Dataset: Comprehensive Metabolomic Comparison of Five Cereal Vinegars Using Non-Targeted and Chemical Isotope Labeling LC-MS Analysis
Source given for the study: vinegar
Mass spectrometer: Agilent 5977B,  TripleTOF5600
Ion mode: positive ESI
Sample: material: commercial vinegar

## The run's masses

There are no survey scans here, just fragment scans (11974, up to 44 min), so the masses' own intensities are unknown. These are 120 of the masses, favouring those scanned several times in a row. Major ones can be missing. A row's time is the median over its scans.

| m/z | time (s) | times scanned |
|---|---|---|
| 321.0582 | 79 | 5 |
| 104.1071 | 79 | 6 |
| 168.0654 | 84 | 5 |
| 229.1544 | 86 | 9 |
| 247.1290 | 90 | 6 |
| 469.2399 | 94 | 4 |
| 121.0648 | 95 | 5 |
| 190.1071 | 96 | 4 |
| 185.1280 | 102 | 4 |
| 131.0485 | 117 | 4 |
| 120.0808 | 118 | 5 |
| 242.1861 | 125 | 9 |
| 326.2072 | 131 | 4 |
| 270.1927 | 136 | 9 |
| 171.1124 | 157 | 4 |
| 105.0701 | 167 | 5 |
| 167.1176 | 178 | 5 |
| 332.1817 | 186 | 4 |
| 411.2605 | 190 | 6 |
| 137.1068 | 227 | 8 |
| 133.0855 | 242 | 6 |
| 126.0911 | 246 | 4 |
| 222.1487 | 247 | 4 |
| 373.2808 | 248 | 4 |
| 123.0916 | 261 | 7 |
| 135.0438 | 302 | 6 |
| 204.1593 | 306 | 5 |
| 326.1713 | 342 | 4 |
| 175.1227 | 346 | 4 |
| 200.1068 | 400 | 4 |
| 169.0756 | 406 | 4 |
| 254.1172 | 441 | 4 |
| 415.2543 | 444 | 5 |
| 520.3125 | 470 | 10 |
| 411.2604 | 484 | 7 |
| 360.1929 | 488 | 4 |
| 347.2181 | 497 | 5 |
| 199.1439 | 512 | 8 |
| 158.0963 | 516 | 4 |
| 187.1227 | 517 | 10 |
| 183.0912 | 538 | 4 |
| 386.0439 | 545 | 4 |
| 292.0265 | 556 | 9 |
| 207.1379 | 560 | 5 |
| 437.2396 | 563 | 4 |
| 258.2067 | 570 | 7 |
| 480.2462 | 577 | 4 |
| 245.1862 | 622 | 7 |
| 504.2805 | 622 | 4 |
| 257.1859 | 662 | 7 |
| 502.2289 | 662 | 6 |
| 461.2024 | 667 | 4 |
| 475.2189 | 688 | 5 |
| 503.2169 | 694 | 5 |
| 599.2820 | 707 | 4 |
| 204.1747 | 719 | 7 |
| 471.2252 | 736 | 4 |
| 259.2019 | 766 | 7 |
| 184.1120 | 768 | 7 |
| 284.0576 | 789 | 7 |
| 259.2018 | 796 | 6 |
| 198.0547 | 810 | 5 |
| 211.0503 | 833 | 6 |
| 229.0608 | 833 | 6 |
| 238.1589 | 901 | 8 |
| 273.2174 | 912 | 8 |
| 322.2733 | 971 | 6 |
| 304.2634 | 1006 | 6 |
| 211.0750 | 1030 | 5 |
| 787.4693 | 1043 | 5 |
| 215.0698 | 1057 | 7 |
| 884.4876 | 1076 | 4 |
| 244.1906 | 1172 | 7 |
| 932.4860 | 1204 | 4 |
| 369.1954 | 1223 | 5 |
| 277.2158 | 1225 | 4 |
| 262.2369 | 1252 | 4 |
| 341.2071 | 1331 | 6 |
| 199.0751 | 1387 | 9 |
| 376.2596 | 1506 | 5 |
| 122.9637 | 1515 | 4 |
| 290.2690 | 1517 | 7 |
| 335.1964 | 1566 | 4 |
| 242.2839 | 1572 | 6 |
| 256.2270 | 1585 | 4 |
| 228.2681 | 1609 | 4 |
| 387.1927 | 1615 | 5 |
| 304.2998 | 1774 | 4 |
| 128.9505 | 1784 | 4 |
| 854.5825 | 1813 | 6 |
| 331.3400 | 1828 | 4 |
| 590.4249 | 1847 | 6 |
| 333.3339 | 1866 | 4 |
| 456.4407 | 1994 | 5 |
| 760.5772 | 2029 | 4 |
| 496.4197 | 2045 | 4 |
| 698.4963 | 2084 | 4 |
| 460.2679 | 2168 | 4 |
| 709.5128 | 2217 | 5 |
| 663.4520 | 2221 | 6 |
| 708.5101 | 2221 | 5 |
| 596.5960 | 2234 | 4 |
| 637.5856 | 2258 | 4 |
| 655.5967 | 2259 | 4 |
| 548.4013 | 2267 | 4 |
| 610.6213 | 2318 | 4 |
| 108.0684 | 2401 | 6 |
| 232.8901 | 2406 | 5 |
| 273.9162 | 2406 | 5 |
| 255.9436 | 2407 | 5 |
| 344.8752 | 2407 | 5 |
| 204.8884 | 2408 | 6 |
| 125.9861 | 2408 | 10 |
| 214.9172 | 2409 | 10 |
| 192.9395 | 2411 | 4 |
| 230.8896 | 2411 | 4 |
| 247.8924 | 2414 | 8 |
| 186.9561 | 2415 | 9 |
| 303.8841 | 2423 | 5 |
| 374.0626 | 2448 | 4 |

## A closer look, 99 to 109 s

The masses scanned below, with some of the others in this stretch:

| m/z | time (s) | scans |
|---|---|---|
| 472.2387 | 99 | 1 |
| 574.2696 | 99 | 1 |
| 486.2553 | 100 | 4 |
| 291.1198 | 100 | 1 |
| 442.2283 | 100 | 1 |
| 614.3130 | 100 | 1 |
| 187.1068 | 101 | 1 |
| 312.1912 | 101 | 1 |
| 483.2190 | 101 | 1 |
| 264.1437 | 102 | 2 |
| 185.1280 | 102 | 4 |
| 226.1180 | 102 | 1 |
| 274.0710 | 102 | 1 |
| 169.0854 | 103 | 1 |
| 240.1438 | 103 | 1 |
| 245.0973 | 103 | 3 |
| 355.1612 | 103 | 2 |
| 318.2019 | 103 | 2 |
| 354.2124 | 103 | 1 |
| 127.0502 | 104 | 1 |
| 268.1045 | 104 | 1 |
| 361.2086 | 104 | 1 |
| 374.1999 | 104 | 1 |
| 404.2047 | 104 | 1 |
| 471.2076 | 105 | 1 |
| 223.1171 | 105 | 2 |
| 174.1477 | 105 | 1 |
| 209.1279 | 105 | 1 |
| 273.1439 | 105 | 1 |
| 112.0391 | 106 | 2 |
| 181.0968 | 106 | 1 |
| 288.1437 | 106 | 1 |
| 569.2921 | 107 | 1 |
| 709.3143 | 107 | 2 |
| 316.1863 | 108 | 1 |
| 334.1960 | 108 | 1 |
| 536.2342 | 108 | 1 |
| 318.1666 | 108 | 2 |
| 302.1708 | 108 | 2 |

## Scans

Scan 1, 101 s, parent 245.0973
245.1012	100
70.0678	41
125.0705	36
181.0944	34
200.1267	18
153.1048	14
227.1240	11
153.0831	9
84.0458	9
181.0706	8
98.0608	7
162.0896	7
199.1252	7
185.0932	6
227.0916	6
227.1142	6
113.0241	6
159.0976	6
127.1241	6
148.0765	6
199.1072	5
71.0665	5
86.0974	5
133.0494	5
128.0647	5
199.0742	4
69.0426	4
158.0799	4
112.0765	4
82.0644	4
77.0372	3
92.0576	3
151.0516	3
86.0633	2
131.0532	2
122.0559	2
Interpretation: Neutral losses: C3H2O3 to 159.0976. Small ions: 127.1241 C7H15N2+, 113.0241 C5H5O3+, 112.0765 C6H10NO+, 98.0608 C5H8NO+, 86.0974 C5H12N+.

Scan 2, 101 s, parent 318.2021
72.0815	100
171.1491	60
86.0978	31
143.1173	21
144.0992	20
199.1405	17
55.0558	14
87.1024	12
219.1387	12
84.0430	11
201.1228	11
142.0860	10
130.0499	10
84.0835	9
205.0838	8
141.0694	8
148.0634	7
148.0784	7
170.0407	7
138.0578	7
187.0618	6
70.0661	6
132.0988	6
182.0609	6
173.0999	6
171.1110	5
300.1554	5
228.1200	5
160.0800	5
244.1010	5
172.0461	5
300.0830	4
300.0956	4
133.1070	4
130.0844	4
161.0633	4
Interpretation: Ion formula probably C14H28N3O5+. The call may need more than this one scan.
Fragment ions: 70.0661 = C4H8N+; 72.0815 = C4H10N+; 130.0499 = C5H8NO3+ loss of C9H20N2O2; 141.0694 = C11H9+; 142.0860 = C7H12NO2+ loss of C7H16N2O3; 143.1173 = C7H15N2O+ loss of C7H13NO4; 171.1491 = C9H19N2O+ loss of C5H9NO4; 201.1228 = C9H17N2O3+ loss of C5H11NO2

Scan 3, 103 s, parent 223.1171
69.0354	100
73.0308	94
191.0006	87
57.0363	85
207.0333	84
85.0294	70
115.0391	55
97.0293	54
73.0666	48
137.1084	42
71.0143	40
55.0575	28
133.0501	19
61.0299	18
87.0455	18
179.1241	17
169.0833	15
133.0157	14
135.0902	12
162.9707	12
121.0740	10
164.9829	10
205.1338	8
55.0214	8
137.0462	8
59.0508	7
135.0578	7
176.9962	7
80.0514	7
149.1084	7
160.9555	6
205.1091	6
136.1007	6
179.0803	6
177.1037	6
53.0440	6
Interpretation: Not annotated.

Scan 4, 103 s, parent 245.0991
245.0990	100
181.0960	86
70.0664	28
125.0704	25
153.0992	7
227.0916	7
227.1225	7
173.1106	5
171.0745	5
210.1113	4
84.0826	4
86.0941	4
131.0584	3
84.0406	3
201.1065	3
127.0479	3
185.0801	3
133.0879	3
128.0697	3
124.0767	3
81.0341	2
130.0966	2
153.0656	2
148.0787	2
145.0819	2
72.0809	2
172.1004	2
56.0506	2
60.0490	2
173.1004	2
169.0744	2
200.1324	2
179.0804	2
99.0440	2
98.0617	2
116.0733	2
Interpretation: Not annotated.

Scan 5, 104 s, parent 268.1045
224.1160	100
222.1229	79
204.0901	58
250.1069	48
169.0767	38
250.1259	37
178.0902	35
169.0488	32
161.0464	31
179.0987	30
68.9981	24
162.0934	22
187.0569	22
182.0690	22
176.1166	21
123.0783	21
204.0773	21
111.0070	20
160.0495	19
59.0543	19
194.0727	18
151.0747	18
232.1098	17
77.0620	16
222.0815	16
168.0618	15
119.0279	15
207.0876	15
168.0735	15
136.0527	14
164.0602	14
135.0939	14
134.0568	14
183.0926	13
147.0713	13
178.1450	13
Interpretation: Neutral losses: CO2 to 224.1160, CH2O2 + H2O to 204.0901.

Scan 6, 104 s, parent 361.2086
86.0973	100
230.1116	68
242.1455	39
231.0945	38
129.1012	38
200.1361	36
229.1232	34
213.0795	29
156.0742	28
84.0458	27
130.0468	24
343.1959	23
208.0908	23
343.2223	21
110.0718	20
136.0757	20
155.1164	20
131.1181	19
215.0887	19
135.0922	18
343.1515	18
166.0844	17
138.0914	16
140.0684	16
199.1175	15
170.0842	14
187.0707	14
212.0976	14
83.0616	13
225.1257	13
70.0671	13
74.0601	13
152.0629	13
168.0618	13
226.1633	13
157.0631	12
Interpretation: Ion formula probably C15H29N4O6+. The call may need more than this one scan.

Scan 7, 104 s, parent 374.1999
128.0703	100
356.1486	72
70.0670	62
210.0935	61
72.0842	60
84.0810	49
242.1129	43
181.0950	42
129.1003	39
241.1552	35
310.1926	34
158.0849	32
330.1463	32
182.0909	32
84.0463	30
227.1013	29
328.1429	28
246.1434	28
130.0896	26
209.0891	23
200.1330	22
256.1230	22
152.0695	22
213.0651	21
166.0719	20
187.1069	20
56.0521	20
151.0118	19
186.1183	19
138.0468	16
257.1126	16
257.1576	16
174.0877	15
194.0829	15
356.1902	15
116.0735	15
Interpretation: Neutral losses: H2O to 356.1902. Small ions: 84.0810 C5H10N+.

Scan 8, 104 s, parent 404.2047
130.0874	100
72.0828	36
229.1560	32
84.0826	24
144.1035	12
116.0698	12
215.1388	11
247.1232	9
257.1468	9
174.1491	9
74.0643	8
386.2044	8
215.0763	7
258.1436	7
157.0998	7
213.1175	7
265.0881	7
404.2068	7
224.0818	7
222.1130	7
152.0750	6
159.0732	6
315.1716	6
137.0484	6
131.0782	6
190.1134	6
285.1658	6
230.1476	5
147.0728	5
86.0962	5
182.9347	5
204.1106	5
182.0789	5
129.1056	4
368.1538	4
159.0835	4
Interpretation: Small ions: 130.0874 C6H12NO2+, 116.0698 C5H10NO2+.

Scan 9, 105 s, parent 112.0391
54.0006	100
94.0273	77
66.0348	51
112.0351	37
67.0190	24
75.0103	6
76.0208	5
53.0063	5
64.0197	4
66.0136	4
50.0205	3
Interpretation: Neutral losses: CH3NO to 67.0190, CH2O2 to 66.0348. Small ions: 67.0190 C4H3O+, 66.0348 C4H4N+.

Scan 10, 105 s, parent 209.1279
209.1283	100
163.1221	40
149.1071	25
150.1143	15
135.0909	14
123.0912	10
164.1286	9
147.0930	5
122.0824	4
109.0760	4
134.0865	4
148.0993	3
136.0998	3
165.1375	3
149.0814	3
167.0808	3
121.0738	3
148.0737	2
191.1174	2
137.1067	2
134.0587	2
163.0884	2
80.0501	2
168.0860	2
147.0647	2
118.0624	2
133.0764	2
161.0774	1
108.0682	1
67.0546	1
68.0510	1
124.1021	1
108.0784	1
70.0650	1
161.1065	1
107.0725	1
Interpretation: Composition C11H17N2O2+; not identified further.
Fragment ions: 80.0501 = C5H6N+ loss of C6H11NO2; 109.0760 = C6H9N2+ loss of C5H8O2; 123.0912 = C7H11N2+ loss of C4H6O2; 135.0909 = C8H11N2+ loss of C3H6O2; 137.1067 = C8H13N2+ loss of C3H4O2; 147.0930 = C9H11N2+ loss of C2H6O2; 149.1071 = C9H13N2+ loss of C2H4O2; 150.1143 = C9H14N2+•; 163.1221 = C10H15N2+ loss of CH2O2; 167.0808 = C8H11N2O2+ loss of C3H6; 191.1174 = C11H15N2O+ loss of H2O; 209.1283 = C11H17N2O2+ (precursor)

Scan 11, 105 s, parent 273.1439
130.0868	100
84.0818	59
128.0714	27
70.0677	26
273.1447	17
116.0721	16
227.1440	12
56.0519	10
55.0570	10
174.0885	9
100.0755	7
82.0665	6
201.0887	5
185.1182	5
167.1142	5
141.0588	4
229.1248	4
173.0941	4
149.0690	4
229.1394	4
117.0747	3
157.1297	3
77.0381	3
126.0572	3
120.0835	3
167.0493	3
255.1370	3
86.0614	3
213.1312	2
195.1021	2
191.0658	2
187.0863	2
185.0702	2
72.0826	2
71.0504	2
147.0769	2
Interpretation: C12H21N2O5+; most likely C12H20N2O5 as [M+H]+. No structure assigned. Class: Carboxylic acids and derivatives.
Fragment ions: 84.0818 = C5H10N+ loss of C7H11NO5; 100.0755 = C5H10NO+ loss of C7H11NO4; 128.0714 = C6H10NO2+ loss of C6H11NO3; 130.0868 = C6H12NO2+ loss of C6H9NO3; 185.1182 = C10H17O3+ loss of C2H4N2O2; 201.0887 = C8H13N2O4+ loss of C4H8O; 273.1447 = C12H21N2O5+ (precursor)

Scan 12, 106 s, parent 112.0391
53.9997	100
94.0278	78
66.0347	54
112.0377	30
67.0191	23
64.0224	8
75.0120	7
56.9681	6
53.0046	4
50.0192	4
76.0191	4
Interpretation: C5H6NO2+; most likely C5H5NO2 as [M+H]+. No structure assigned. Class: Pyridines and derivatives.
Fragment ions: 66.0347 = C4H4N+ loss of CH2O2; 67.0191 = C4H3O+ loss of CH3NO; 94.0278 = C5H4NO+ loss of H2O

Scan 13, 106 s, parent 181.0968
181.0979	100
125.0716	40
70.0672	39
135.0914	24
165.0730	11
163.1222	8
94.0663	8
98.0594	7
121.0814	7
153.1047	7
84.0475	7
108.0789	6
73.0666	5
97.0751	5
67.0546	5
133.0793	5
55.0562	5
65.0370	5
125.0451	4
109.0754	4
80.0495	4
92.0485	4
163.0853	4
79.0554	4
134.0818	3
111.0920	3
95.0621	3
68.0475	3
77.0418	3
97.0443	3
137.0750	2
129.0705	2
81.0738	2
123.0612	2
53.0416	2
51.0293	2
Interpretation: Composition C9H13N2O2+; not identified further. Possibly formed in the source.

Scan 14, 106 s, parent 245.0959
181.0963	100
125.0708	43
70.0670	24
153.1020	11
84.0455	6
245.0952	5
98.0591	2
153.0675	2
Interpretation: C10H17N2O3S+; most likely C10H16N2O3S as [M+H]+. No structure assigned.
Ranked candidates for C10H16N2O3S [M+H]+: Cyclo(L-Pro-OMet), C[S+]([O-])CCC1NC(=O)C2CCCN2C1=O, p=49%; not listed, p=51%
Fragment ions: 84.0455 = C4H6NO+ loss of C6H11NO2S; 125.0708 = C6H9N2O+ loss of C4H8O2S; 153.1020 = C8H13N2O+ loss of C2H4O2S; 181.0963 = C9H13N2O2+ loss of CH4OS; 245.0952 = C10H17N2O3S+ (precursor)

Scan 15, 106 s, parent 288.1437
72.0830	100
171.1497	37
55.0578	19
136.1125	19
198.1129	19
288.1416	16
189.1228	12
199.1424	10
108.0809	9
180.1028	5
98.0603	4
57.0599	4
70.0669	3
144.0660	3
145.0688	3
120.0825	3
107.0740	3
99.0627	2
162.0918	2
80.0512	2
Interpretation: Small ions: 136.1125 C9H14N+, 108.0809 C7H10N+.

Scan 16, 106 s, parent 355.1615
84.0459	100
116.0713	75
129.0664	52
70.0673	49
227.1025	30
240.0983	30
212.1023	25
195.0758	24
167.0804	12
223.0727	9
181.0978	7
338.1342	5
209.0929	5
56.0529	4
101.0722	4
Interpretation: C15H23N4O6+; most likely C15H22N4O6 as [M+H]+. No structure assigned. Class: Polypeptides.
Ranked candidates for C15H22N4O6 [M+H]+: NC(=O)CCC(NC(=O)C1CCC(=O)N1)C(=O)N1CCCC1C(=O)O (in silico), p=22%; not listed, p=78%
Fragment ions: 116.0713 = C5H10NO2+; 129.0664 = C5H9N2O2+; 181.0978 = C9H13N2O2+ loss of C6H10N2O4; 195.0758 = C9H11N2O3+ loss of C6H12N2O3; 209.0929 = C10H13N2O3+ loss of C5H10N2O3; 212.1023 = C9H14N3O3+ loss of C6H9NO3; 223.0727 = C10H11N2O4+ loss of C5H12N2O2; 227.1025 = C10H15N2O4+ loss of C5H8N2O2; 240.0983 = C10H14N3O4+ loss of C5H9NO2; 338.1342 = C15H20N3O6+ loss of NH3

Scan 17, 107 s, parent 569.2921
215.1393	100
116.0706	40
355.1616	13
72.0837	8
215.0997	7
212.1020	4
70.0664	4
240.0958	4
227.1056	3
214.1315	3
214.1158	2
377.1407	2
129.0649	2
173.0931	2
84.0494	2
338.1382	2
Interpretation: C25H41N6O9+; most likely C25H40N6O9 as [M+H]+. No structure assigned.
Fragment ions: 116.0706 = C5H10NO2+; 215.0997 = C4H15N4O6+; 215.1393 = C10H19N2O3+; 355.1616 = C15H23N4O6+

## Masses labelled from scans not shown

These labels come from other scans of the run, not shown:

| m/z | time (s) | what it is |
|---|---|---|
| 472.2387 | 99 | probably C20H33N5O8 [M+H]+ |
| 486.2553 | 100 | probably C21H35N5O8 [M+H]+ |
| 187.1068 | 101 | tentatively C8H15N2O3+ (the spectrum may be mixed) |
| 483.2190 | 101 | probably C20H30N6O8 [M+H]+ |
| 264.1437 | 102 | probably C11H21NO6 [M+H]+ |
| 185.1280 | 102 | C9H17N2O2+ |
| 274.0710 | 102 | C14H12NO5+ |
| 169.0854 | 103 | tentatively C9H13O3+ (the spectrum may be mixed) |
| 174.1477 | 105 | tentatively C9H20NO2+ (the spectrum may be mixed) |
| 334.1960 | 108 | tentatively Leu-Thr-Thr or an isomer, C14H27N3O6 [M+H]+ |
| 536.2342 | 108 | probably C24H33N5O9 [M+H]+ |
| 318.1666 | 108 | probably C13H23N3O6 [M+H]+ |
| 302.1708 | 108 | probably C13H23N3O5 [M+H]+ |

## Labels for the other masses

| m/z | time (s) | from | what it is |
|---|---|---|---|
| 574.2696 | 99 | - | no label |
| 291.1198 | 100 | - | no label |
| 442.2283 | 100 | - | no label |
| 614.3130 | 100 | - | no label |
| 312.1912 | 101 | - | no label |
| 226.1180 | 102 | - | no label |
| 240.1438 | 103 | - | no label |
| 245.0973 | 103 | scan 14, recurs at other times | probably C10H16N2O3S [M+H]+ (perhaps background, or a peak's tail) |
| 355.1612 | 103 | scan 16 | probably C15H22N4O6 [M+H]+ |
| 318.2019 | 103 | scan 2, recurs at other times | tentatively C14H28N3O5+ (perhaps background, or a peak's tail) |
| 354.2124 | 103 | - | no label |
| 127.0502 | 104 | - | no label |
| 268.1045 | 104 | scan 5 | no label |
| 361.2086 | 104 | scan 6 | tentatively C15H29N4O6+ |
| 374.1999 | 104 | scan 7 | no label |
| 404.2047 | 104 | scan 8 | no label |
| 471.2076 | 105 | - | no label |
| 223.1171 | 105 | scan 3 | no label |
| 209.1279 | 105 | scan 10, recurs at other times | C11H17N2O2+ (perhaps background, or a peak's tail) |
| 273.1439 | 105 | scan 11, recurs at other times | probably C12H20N2O5 [M+H]+ (perhaps background, or a peak's tail) |
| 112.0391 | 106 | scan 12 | probably C5H5NO2 [M+H]+ |
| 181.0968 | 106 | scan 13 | probably C9H13N2O2+ |
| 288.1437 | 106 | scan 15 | no label |
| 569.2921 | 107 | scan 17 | probably C25H40N6O9 [M+H]+ |
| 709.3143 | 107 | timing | probably [2M+H]+ of the molecule that gives 355.1612 (C15H22N4O6) |
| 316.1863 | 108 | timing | probably [M+H-H2O]+ of the molecule that gives 334.1960 (tentatively Leu-Thr-Thr or an isomer) |

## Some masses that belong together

- At 103 s, 2 masses probably come from one molecule, C15H22N4O6: 355.1612 [M+H]+ and 709.3143 [2M+H]+.
- At 108 s, 2 masses probably come from one molecule, tentatively Leu-Thr-Thr or an isomer (C14H27N3O6): 334.1960 [M+H]+ and 316.1863 [M+H-H2O]+.